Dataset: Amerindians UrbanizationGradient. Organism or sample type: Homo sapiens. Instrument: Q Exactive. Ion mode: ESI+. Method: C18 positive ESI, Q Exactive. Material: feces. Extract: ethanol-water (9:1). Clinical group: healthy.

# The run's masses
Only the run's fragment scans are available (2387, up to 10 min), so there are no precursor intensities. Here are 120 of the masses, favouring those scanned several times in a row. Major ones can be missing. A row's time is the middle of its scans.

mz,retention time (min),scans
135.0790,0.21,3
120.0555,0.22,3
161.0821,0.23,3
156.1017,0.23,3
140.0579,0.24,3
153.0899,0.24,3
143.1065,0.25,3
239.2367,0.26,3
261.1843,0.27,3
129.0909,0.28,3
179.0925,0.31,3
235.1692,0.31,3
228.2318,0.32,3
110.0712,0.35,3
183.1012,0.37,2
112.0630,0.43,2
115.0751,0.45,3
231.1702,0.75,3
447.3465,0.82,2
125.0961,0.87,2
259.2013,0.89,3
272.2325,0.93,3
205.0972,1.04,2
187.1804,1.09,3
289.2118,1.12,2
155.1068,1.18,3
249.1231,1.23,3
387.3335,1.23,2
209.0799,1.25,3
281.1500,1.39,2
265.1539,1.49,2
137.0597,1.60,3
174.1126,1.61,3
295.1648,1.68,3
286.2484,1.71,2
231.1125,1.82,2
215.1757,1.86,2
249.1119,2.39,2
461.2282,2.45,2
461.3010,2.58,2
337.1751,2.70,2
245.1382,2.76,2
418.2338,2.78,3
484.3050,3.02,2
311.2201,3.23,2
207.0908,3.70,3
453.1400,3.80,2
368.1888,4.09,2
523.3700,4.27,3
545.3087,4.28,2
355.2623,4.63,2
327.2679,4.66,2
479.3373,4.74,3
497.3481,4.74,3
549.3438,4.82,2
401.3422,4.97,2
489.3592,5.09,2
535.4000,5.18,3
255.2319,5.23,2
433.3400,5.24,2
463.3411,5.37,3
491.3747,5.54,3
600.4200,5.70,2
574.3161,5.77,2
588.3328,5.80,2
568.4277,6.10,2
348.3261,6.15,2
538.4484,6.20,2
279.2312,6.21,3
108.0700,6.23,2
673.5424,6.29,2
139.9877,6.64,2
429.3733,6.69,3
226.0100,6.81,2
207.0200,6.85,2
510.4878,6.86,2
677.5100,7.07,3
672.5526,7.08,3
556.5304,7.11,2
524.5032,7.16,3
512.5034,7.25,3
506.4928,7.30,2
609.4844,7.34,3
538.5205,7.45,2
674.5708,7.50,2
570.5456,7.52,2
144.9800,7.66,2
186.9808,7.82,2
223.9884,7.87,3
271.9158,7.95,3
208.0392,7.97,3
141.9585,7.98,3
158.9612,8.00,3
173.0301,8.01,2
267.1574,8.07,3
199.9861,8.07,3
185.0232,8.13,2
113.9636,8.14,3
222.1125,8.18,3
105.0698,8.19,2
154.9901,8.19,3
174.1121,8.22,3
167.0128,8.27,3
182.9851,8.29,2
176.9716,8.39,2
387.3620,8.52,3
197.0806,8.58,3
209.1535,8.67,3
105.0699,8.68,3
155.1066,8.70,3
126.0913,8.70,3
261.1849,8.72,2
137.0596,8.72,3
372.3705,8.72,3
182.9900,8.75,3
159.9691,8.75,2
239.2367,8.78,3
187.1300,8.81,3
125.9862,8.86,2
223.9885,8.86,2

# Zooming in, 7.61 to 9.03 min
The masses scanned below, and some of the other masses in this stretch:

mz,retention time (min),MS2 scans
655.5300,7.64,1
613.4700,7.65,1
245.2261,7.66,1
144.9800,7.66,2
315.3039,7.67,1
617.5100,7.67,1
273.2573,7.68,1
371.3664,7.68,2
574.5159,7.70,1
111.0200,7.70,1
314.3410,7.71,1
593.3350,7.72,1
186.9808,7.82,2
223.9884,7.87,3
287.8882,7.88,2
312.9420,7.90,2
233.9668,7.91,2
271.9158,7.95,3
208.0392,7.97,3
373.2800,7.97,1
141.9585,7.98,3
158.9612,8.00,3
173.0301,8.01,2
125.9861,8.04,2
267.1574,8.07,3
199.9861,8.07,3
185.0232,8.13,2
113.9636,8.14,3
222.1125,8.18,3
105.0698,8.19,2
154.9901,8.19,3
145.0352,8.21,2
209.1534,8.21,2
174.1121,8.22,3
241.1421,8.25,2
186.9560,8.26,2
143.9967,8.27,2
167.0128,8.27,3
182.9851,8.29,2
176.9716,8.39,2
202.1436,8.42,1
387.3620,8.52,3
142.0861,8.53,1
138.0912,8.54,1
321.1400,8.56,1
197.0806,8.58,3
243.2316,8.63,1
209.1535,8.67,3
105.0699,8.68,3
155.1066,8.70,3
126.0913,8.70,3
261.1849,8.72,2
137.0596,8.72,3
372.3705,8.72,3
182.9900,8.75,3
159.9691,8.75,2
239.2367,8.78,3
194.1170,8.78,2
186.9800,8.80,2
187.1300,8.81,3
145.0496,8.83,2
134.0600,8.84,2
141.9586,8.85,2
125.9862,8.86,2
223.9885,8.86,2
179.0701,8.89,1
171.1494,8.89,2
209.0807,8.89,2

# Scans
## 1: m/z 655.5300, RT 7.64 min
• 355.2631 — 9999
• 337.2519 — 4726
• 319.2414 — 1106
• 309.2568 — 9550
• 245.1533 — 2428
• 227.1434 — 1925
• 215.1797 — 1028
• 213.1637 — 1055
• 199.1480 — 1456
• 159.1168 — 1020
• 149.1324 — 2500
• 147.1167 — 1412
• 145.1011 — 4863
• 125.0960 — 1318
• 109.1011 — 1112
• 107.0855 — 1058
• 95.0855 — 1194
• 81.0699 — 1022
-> Likely formula C42H70O5 ([M+H]+, ion C42H71O5+). Confidence 0.86.
Ranked candidates for C42H70O5 [M+H]+: 12-keto lithocholic acid-oleic acid, CCCCCCCCC=CCCCCCCCC(=O)OC1CCC2(C)C(CCC3C2CC(=O)C2(C)C(C(C)CCC(=O)O)CCC32)C1 (in silico) (0.15); none of these (0.85)
Peak assignments: m/z 81.0699 C6H9+; m/z 95.0855 C7H11+; m/z 107.0855 C8H11+; m/z 109.1011 C8H13+; m/z 125.0960 C8H13O+; m/z 145.1011 C11H13+; m/z 147.1167 C11H15+; m/z 149.1324 C11H17+; m/z 159.1168 C12H15+; m/z 199.1480 C15H19+; m/z 213.1637 C16H21+; m/z 215.1797 C16H23+; m/z 227.1434 C16H19O+; m/z 245.1533 C16H21O2+; m/z 309.2568 C23H33+; m/z 319.2414 C24H31+; m/z 337.2519 C24H33O+; m/z 355.2631 C24H35O2+

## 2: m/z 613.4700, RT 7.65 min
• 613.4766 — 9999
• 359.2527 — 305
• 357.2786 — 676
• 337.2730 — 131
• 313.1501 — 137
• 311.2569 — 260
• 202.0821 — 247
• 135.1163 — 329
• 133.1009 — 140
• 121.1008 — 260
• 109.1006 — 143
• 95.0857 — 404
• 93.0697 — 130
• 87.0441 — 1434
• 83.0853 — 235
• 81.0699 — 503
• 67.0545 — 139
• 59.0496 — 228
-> Fragments with one fitting formula: 135.1163 C10H15+, 133.1009 C10H13+, 109.1006 C8H13+, 95.0857 C7H11+, 93.0697 C7H9+, 87.0441 C4H7O2+, 83.0853 C6H11+, 81.0699 C6H9+, 67.0545 C5H7+, 59.0496 C3H7O+. No confident formula. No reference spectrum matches.

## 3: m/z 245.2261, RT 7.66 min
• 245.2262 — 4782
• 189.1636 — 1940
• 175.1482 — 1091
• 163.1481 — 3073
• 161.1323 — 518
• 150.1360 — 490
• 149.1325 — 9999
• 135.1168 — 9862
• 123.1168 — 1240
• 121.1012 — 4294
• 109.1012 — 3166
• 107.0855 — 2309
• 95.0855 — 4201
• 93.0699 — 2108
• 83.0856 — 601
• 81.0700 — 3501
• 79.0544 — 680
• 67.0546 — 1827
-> Composition C18H29+; not identified further. Confidence 1.00.
Peak assignments: m/z 67.0546 C5H7+; m/z 79.0544 C6H7+; m/z 81.0700 C6H9+; m/z 83.0856 C6H11+; m/z 93.0699 C7H9+; m/z 95.0855 C7H11+; m/z 107.0855 C8H11+; m/z 109.1012 C8H13+; m/z 123.1168 C9H15+; m/z 135.1168 C10H15+; m/z 149.1325 C11H17+; m/z 161.1323 C12H17+; m/z 163.1481 C12H19+; m/z 175.1482 C13H19+; m/z 189.1636 C14H21+; m/z 245.2262 C18H29+ (precursor)

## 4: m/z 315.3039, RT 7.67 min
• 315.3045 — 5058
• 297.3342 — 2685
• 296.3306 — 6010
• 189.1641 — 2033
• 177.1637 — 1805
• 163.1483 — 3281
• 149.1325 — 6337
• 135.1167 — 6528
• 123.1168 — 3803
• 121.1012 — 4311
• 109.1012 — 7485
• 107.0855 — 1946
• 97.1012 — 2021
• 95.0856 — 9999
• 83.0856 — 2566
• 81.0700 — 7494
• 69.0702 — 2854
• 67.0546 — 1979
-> Composition C23H39+; not identified further. Confidence 0.99.
Peak assignments: m/z 67.0546 C5H7+; m/z 69.0702 C5H9+; m/z 81.0700 C6H9+; m/z 83.0856 C6H11+; m/z 95.0856 C7H11+; m/z 97.1012 C7H13+; m/z 107.0855 C8H11+; m/z 109.1012 C8H13+; m/z 123.1168 C9H15+; m/z 135.1167 C10H15+; m/z 149.1325 C11H17+; m/z 163.1483 C12H19+; m/z 177.1637 C13H21+; m/z 189.1641 C14H21+; m/z 315.3045 C23H39+ (precursor)

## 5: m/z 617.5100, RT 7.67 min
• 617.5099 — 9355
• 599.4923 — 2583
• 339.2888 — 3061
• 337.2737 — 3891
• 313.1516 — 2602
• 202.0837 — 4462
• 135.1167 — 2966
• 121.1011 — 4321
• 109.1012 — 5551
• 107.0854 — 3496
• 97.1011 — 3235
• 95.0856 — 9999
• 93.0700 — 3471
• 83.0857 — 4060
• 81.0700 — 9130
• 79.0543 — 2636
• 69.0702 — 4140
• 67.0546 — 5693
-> Best ion formula, uncertain: C39H69O5+. Confidence 0.70.
Peak assignments: m/z 67.0546 C5H7+; m/z 69.0702 C5H9+; m/z 79.0543 C6H7+; m/z 81.0700 C6H9+; m/z 83.0857 C6H11+; m/z 93.0700 C7H9+; m/z 95.0856 C7H11+; m/z 97.1011 C7H13+; m/z 107.0854 C8H11+; m/z 109.1012 C8H13+; m/z 135.1167 C10H15+; m/z 337.2737 C21H37O3+; m/z 339.2888 C21H39O3+; m/z 617.5099 C39H69O5+ (precursor)

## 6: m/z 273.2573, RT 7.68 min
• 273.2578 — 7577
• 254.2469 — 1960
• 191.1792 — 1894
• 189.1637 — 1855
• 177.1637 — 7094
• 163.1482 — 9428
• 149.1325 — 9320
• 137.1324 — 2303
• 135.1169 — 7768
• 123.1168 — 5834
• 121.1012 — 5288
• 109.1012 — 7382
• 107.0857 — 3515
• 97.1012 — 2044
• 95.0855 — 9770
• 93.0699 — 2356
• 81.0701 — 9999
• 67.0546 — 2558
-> Composition C20H33+; not identified further. Confidence 1.00.
Peak assignments: m/z 67.0546 C5H7+; m/z 81.0701 C6H9+; m/z 93.0699 C7H9+; m/z 95.0855 C7H11+; m/z 97.1012 C7H13+; m/z 107.0857 C8H11+; m/z 109.1012 C8H13+; m/z 123.1168 C9H15+; m/z 135.1169 C10H15+; m/z 137.1324 C10H17+; m/z 149.1325 C11H17+; m/z 163.1482 C12H19+; m/z 177.1637 C13H21+; m/z 189.1637 C14H21+; m/z 191.1792 C14H23+; m/z 273.2578 C20H33+ (precursor)

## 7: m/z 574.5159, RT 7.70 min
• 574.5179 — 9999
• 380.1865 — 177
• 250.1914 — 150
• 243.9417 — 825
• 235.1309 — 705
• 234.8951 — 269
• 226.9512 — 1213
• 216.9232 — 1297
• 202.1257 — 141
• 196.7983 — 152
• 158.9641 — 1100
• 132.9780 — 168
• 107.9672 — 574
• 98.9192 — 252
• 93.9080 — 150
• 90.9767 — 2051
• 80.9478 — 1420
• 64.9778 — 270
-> Likely inorganic or metal-containing ion. Confidence 0.65.

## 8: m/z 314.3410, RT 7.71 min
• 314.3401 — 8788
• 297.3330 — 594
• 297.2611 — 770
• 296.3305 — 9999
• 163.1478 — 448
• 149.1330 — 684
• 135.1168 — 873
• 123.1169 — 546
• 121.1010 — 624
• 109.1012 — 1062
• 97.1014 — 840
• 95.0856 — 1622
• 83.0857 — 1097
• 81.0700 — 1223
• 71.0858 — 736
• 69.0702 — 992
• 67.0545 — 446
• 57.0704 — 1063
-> Likely formula C20H43NO ([M+H]+, ion C20H44NO+). Confidence 0.74.
Ranked candidates for C20H43NO [M+H]+: 1-aminoicosan-6-ol, CCCCCCCCCCCCCCC(O)CCCCCN (0.10); Paecilaminol, CCC(C)CC(C)CCCCCCCCCCC(O)C(C)N (0.04); 2-aminoicosan-1-ol, CCCCCCCCCCCCCCCCCCC(N)CO (0.04); none of these (0.82)
Peak assignments: m/z 57.0704 C4H9+; m/z 67.0545 C5H7+; m/z 69.0702 C5H9+; m/z 71.0858 C5H11+; m/z 81.0700 C6H9+; m/z 83.0857 C6H11+; m/z 95.0856 C7H11+; m/z 97.1014 C7H13+; m/z 109.1012 C8H13+; m/z 123.1169 C9H15+; m/z 296.3305 C20H42N+; m/z 314.3401 C20H44NO+ (precursor)

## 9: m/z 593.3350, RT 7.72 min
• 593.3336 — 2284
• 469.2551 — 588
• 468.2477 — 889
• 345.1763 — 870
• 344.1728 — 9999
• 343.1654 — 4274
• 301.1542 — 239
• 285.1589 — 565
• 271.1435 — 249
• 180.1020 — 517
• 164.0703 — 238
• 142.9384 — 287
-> Likely formula C33H44N4O6 ([M+H]+, ion C33H45N4O6+). Confidence 0.74.
Ranked candidates for C33H44N4O6 [M+H]+: CCC1=C(C)C(Cc2[nH]c(C=C3N=C(CC4NC(=O)C(C)C4CC)C(C)=C3CCC(=O)O)c(CCC(=O)O)c2C)NC1=O (in silico) (0.16); none of these (0.84)
Peak assignments: m/z 180.1020 C10H14NO2+; m/z 285.1589 C17H21N2O2+; m/z 343.1654 C19H23N2O4+; m/z 344.1728 C19H24N2O4+•; m/z 468.2477 C26H34N3O5+; m/z 593.3336 C33H45N4O6+ (precursor)

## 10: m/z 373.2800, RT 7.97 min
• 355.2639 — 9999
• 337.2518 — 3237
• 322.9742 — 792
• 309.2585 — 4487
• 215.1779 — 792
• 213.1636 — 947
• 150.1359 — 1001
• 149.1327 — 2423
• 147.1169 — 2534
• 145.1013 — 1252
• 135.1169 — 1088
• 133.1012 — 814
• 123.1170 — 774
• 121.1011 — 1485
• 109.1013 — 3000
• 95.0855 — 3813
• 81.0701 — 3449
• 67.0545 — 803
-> Fragments with one fitting formula: 149.1327 C11H17+, 147.1169 C11H15+, 145.1013 C11H13+, 135.1169 C10H15+, 133.1012 C10H13+, 123.1170 C9H15+, 109.1013 C8H13+, 95.0855 C7H11+, 81.0701 C6H9+, 67.0545 C5H7+. No confident formula. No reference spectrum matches.

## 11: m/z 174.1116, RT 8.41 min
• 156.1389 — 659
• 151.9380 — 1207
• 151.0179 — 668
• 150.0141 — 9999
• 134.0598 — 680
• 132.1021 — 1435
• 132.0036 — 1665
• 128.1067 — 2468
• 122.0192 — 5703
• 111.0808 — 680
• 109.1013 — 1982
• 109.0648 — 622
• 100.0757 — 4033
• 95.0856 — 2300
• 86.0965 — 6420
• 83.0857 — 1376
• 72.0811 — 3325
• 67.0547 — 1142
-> Likely formula C8H15NO3 ([M+H]+, ion C8H16NO3+). Confidence 0.73.
Ranked candidates for C8H15NO3 [M+H]+: N-acetyl-l-leucine, CC(=O)NC(CC(C)C)C(=O)O (0.07); N-acetyl-d-norleucine, CCCCC(NC(C)=O)C(=O)O (0.04); none of these (0.89)
Peak assignments: m/z 67.0547 C5H7+; m/z 72.0811 C4H10N+; m/z 83.0857 C6H11+; m/z 86.0965 C5H12N+; m/z 95.0856 C7H11+; m/z 100.0757 C5H10NO+; m/z 109.0648 C7H9O+; m/z 111.0808 C7H11O+; m/z 128.1067 C7H14NO+; m/z 132.1021 C6H14NO2+

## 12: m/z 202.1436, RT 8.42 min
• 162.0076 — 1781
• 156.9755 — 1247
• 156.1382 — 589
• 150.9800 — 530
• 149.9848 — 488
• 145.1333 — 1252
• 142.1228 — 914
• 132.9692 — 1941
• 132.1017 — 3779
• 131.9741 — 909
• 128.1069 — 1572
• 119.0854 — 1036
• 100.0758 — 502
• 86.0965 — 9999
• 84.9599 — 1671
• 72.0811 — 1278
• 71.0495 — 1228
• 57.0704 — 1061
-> Likely formula C10H19NO3 ([M+H]+, ion C10H20NO3+). Confidence 0.88.
Ranked candidates for C10H19NO3 [M+H]+: C4:0 N-Acyl Leucine, CCCC(=O)NC(CC(C)C)C(=O)O (0.45); 3-methyl-2-(2-methylpropanoylamino)pentanoic acid, CCC(C)C(NC(=O)C(C)C)C(=O)O (0.06); 2-(butanoylamino)hexanoic acid, CCCCC(NC(=O)CCC)C(=O)O (0.06); 4-methyl-2-(2-methylpropanoylamino)pentanoic acid, CC(C)CC(NC(=O)C(C)C)C(=O)O (in silico) (0.03); none of these (0.40)
Peak assignments: m/z 57.0704 C4H9+; m/z 71.0495 C4H7O+; m/z 72.0811 C4H10N+; m/z 86.0965 C5H12N+; m/z 100.0758 C5H10NO+; m/z 119.0854 C9H11+; m/z 128.1069 C7H14NO+; m/z 132.1017 C6H14NO2+; m/z 142.1228 C8H16NO+; m/z 156.1382 C9H18NO+

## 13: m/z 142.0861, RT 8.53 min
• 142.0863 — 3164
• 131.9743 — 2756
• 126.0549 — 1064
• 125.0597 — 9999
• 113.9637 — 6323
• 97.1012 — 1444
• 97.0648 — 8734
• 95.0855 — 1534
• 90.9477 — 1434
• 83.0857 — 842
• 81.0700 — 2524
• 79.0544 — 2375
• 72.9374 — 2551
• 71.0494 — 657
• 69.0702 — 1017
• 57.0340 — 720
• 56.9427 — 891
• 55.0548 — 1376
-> Composition C7H12NO2+; not identified further. Confidence 0.98.
Peak assignments: m/z 55.0548 C4H7+; m/z 57.0340 C3H5O+; m/z 69.0702 C5H9+; m/z 71.0494 C4H7O+; m/z 79.0544 C6H7+; m/z 81.0700 C6H9+; m/z 83.0857 C6H11+; m/z 97.0648 C6H9O+; m/z 125.0597 C7H9O2+; m/z 126.0549 C6H8NO2+; m/z 142.0863 C7H12NO2+ (precursor)

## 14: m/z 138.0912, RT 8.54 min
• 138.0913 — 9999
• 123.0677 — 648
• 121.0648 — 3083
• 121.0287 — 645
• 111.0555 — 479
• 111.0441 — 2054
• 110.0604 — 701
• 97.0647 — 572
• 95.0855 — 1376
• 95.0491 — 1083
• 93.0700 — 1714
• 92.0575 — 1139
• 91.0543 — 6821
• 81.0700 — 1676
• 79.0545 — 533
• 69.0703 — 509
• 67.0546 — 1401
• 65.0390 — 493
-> Composition C8H12NO+; not identified further. Confidence 1.00.
Peak assignments: m/z 65.0390 C5H5+; m/z 67.0546 C5H7+; m/z 69.0703 C5H9+; m/z 79.0545 C6H7+; m/z 81.0700 C6H9+; m/z 91.0543 C7H7+; m/z 93.0700 C7H9+; m/z 95.0491 C6H7O+; m/z 95.0855 C7H11+; m/z 97.0647 C6H9O+; m/z 110.0604 C6H8NO+; m/z 121.0648 C8H9O+; m/z 138.0913 C8H12NO+ (precursor)

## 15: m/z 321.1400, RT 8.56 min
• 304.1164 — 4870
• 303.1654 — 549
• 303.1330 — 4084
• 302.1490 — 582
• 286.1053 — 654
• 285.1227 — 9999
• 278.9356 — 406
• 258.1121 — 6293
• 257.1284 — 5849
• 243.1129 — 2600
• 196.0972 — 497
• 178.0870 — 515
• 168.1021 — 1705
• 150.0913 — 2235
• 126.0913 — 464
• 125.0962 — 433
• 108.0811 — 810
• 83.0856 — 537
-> Fragments with one fitting formula: 108.0811 C7H10N+, 83.0856 C6H11+. No confident formula. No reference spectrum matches.

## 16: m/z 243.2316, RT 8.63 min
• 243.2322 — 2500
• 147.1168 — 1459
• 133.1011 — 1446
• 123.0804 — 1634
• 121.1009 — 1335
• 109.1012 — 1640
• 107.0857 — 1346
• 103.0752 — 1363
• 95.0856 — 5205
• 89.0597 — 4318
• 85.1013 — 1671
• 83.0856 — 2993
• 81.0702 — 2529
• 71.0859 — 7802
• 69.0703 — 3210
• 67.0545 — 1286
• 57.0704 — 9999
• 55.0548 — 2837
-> [M+H]+ of C15H30O2. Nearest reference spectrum Pentadecanoic acid, CCCCCCCCCCCCCCC(=O)O; the fit is partial, so an isomer is as likely. In shorthand, FA 15:0. Branching and double-bond position are not determined by this spectrum.
Peak assignments: m/z 55.0548 C4H7+; m/z 57.0704 C4H9+; m/z 67.0545 C5H7+; m/z 69.0703 C5H9+; m/z 71.0859 C5H11+; m/z 81.0702 C6H9+; m/z 83.0856 C6H11+; m/z 85.1013 C6H13+; m/z 95.0856 C7H11+; m/z 103.0752 C5H11O2+; m/z 243.2322 C15H31O2+ (precursor)

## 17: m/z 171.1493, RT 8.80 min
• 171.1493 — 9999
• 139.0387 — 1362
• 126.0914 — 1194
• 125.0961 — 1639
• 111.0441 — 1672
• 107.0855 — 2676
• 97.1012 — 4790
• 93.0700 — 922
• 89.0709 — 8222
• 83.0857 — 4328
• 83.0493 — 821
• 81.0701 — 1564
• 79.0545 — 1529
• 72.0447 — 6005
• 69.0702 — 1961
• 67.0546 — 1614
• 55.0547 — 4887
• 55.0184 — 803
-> Tentatively 3-Cyclohexyl-1,1-dimethylurea, CN(C)C(=O)NC1CCCCC1 (C9H18N2O, [M+H]+). Confidence 0.55.
Ranked candidates for C9H18N2O [M+H]+: 3-Cyclohexyl-1,1-dimethylurea, CN(C)C(=O)NC1CCCCC1 (0.55); N,N,4,4,6-pentamethyl-5,6-dihydro-1,3-oxazin-2-amine, CC1CC(C)(C)N=C(N(C)C)O1 (0.04); none of these (0.41)
Peak assignments: m/z 55.0184 C3H3O+; m/z 55.0547 C4H7+; m/z 67.0546 C5H7+; m/z 69.0702 C5H9+; m/z 72.0447 C3H6NO+; m/z 79.0545 C6H7+; m/z 81.0701 C6H9+; m/z 83.0493 C5H7O+; m/z 83.0857 C6H11+; m/z 89.0709 C3H9N2O+; m/z 93.0700 C7H9+; m/z 97.1012 C7H13+; m/z 107.0855 C8H11+; m/z 125.0961 C8H13O+; m/z 126.0914 C7H12NO+; m/z 171.1493 C9H19N2O+ (precursor)

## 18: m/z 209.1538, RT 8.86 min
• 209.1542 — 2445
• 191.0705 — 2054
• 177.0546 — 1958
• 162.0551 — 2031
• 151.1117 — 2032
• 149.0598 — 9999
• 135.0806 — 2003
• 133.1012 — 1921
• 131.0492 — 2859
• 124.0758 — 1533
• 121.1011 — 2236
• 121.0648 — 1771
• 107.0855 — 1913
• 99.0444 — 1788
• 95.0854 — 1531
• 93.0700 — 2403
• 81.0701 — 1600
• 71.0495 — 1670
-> Composition C13H21O2+; not identified further. Confidence 0.99.
Ranked candidates for C13H20O2 [M+H]+: CC(=O)C=CC12OC1(C)CCCC2(C)C (0.25); CC1CC=C2C(C)(C)CC(=O)CC2(C)O1 (0.04); none of these (0.71)
Peak assignments: m/z 71.0495 C4H7O+; m/z 81.0701 C6H9+; m/z 93.0700 C7H9+; m/z 95.0854 C7H11+; m/z 99.0444 C5H7O2+; m/z 107.0855 C8H11+; m/z 121.0648 C8H9O+; m/z 133.1012 C10H13+; m/z 135.0806 C9H11O+; m/z 151.1117 C10H15O+; m/z 209.1542 C13H21O2+ (precursor)

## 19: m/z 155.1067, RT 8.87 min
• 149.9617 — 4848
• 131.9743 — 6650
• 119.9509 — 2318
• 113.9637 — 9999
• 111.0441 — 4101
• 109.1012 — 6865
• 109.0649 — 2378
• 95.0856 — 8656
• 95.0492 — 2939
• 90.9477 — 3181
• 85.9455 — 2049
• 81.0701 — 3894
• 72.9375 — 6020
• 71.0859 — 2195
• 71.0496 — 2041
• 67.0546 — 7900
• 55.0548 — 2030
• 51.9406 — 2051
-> Composition C9H15O2+; not identified further. Confidence 1.00.
Ranked candidates: 5-pentyl-3H-furan-2-one, CCCCCC1=CCC(=O)O1 as [M+H]+ (0.05); 4-oxononanoic acid, CCCCCC(=O)CCC(=O)O as [M+H-H2O]+ (0.05); none of these (0.90)
Peak assignments: m/z 55.0548 C4H7+; m/z 67.0546 C5H7+; m/z 71.0496 C4H7O+; m/z 71.0859 C5H11+; m/z 81.0701 C6H9+; m/z 95.0492 C6H7O+; m/z 95.0856 C7H11+; m/z 109.0649 C7H9O+; m/z 109.1012 C8H13+; m/z 111.0441 C6H7O2+

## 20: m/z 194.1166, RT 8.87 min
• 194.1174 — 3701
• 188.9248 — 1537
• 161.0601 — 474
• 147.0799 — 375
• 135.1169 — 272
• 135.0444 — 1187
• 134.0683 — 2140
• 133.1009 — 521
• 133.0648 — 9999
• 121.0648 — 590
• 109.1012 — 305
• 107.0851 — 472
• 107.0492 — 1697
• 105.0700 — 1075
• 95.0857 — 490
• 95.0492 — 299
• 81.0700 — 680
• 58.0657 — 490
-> Likely formula C11H12O2 ([M+NH4]+, ion C11H16NO2+). A better scan would help confirm this. Confidence 0.76.
Peak assignments: m/z 81.0700 C6H9+; m/z 95.0857 C7H11+; m/z 105.0700 C8H9+; m/z 107.0492 C7H7O+; m/z 107.0851 C8H11+; m/z 121.0648 C8H9O+; m/z 133.0648 C9H9O+; m/z 133.1009 C10H13+; m/z 135.0444 C8H7O2+; m/z 194.1174 C11H16NO2+ (precursor)

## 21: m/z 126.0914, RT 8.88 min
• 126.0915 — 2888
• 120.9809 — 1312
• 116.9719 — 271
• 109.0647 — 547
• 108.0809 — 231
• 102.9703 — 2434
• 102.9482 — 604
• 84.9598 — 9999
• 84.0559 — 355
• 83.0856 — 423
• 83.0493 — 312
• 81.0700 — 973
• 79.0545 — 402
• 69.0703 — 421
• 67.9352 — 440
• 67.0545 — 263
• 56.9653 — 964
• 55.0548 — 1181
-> Composition C7H12NO+; not identified further. Some main peaks are unassigned, so the spectrum may be mixed.

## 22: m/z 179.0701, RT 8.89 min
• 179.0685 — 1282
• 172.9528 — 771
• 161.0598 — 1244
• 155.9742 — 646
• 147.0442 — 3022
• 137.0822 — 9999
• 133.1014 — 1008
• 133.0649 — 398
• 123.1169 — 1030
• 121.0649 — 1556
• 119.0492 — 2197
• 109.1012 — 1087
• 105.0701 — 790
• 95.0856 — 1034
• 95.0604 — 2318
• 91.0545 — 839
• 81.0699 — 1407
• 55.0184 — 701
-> Composition C10H11O3+; not identified further. Some main peaks are unassigned, so the spectrum may be mixed.

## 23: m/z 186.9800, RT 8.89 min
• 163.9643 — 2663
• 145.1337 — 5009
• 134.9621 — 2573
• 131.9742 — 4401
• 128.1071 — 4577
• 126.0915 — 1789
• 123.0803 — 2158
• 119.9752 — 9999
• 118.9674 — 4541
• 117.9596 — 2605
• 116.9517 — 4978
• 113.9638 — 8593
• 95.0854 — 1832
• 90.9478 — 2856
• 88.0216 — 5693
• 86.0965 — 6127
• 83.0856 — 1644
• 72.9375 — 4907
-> Likely inorganic or metal-containing ion. Confidence 0.80.

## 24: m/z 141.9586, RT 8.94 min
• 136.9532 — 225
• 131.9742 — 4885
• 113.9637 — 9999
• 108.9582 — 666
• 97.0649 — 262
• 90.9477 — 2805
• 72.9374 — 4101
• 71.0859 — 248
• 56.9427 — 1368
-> Likely inorganic or metal-containing ion. Confidence 0.80.

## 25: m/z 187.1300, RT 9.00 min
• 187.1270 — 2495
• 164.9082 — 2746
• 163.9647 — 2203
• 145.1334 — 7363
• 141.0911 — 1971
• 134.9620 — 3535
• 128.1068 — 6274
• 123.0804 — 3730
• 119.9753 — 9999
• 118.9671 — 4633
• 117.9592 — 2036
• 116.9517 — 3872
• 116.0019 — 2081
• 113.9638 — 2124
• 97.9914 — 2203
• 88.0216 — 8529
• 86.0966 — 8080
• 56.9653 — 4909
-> No confident formula. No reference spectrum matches.

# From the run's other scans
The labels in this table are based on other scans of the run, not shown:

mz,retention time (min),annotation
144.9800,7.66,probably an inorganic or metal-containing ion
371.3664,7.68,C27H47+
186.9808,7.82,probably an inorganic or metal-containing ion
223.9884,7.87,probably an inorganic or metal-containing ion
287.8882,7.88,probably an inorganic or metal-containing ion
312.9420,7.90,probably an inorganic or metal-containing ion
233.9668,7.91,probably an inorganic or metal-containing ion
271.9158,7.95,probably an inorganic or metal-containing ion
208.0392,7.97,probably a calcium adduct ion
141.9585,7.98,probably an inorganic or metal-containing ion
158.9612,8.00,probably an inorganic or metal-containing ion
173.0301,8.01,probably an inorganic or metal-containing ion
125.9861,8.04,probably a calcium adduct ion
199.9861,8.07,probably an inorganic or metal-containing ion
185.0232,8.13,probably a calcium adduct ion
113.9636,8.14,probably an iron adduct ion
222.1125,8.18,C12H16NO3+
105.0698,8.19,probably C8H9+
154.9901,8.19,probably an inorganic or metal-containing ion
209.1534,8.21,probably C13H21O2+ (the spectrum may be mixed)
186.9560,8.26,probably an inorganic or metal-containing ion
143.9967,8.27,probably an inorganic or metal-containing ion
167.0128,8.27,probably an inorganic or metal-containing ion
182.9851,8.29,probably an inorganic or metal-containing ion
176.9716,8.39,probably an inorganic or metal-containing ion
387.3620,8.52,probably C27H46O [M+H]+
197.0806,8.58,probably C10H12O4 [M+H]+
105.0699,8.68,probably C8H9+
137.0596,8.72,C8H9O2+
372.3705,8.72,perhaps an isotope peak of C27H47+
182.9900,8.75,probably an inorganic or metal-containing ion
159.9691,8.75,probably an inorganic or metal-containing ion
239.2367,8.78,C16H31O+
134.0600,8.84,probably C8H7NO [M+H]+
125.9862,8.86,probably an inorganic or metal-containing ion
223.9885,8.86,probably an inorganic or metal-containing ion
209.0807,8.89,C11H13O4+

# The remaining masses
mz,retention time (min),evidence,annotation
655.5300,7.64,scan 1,probably C42H70O5 [M+H]+
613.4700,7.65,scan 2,unknown
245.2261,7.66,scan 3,C18H29+
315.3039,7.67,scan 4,C23H39+
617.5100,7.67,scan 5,tentatively C39H69O5+
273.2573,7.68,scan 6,C20H33+
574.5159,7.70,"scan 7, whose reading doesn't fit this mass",unknown
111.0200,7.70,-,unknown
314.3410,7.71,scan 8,probably C20H43NO [M+H]+
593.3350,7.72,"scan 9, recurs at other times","probably C33H44N4O6 [M+H]+ (perhaps background, or a peak's tail)"
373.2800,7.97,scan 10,unknown
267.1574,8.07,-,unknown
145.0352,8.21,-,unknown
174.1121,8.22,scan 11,probably C8H15NO3 [M+H]+
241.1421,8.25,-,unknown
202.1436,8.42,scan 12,probably C10H19NO3 [M+H]+
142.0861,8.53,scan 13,C7H12NO2+
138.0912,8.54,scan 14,C8H12NO+
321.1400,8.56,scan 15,unknown
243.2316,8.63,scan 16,"tentatively Pentadecanoic acid or an isomer, C15H30O2 [M+H]+"
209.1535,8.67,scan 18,C13H21O2+
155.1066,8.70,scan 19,C9H15O2+
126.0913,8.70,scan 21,probably C7H12NO+ (the spectrum may be mixed)
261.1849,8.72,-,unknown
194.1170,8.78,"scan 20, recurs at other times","probably C11H12O2 [M+NH4]+ (perhaps background, or a peak's tail)"
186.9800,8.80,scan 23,probably an inorganic or metal-containing ion
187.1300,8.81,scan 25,unknown
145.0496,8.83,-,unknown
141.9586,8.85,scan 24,probably an inorganic or metal-containing ion
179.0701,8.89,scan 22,probably C10H11O3+ (the spectrum may be mixed)
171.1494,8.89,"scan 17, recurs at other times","tentatively 3-Cyclohexyl-1,1-dimethylurea, C9H18N2O [M+H]+ (perhaps background, or a peak's tail)"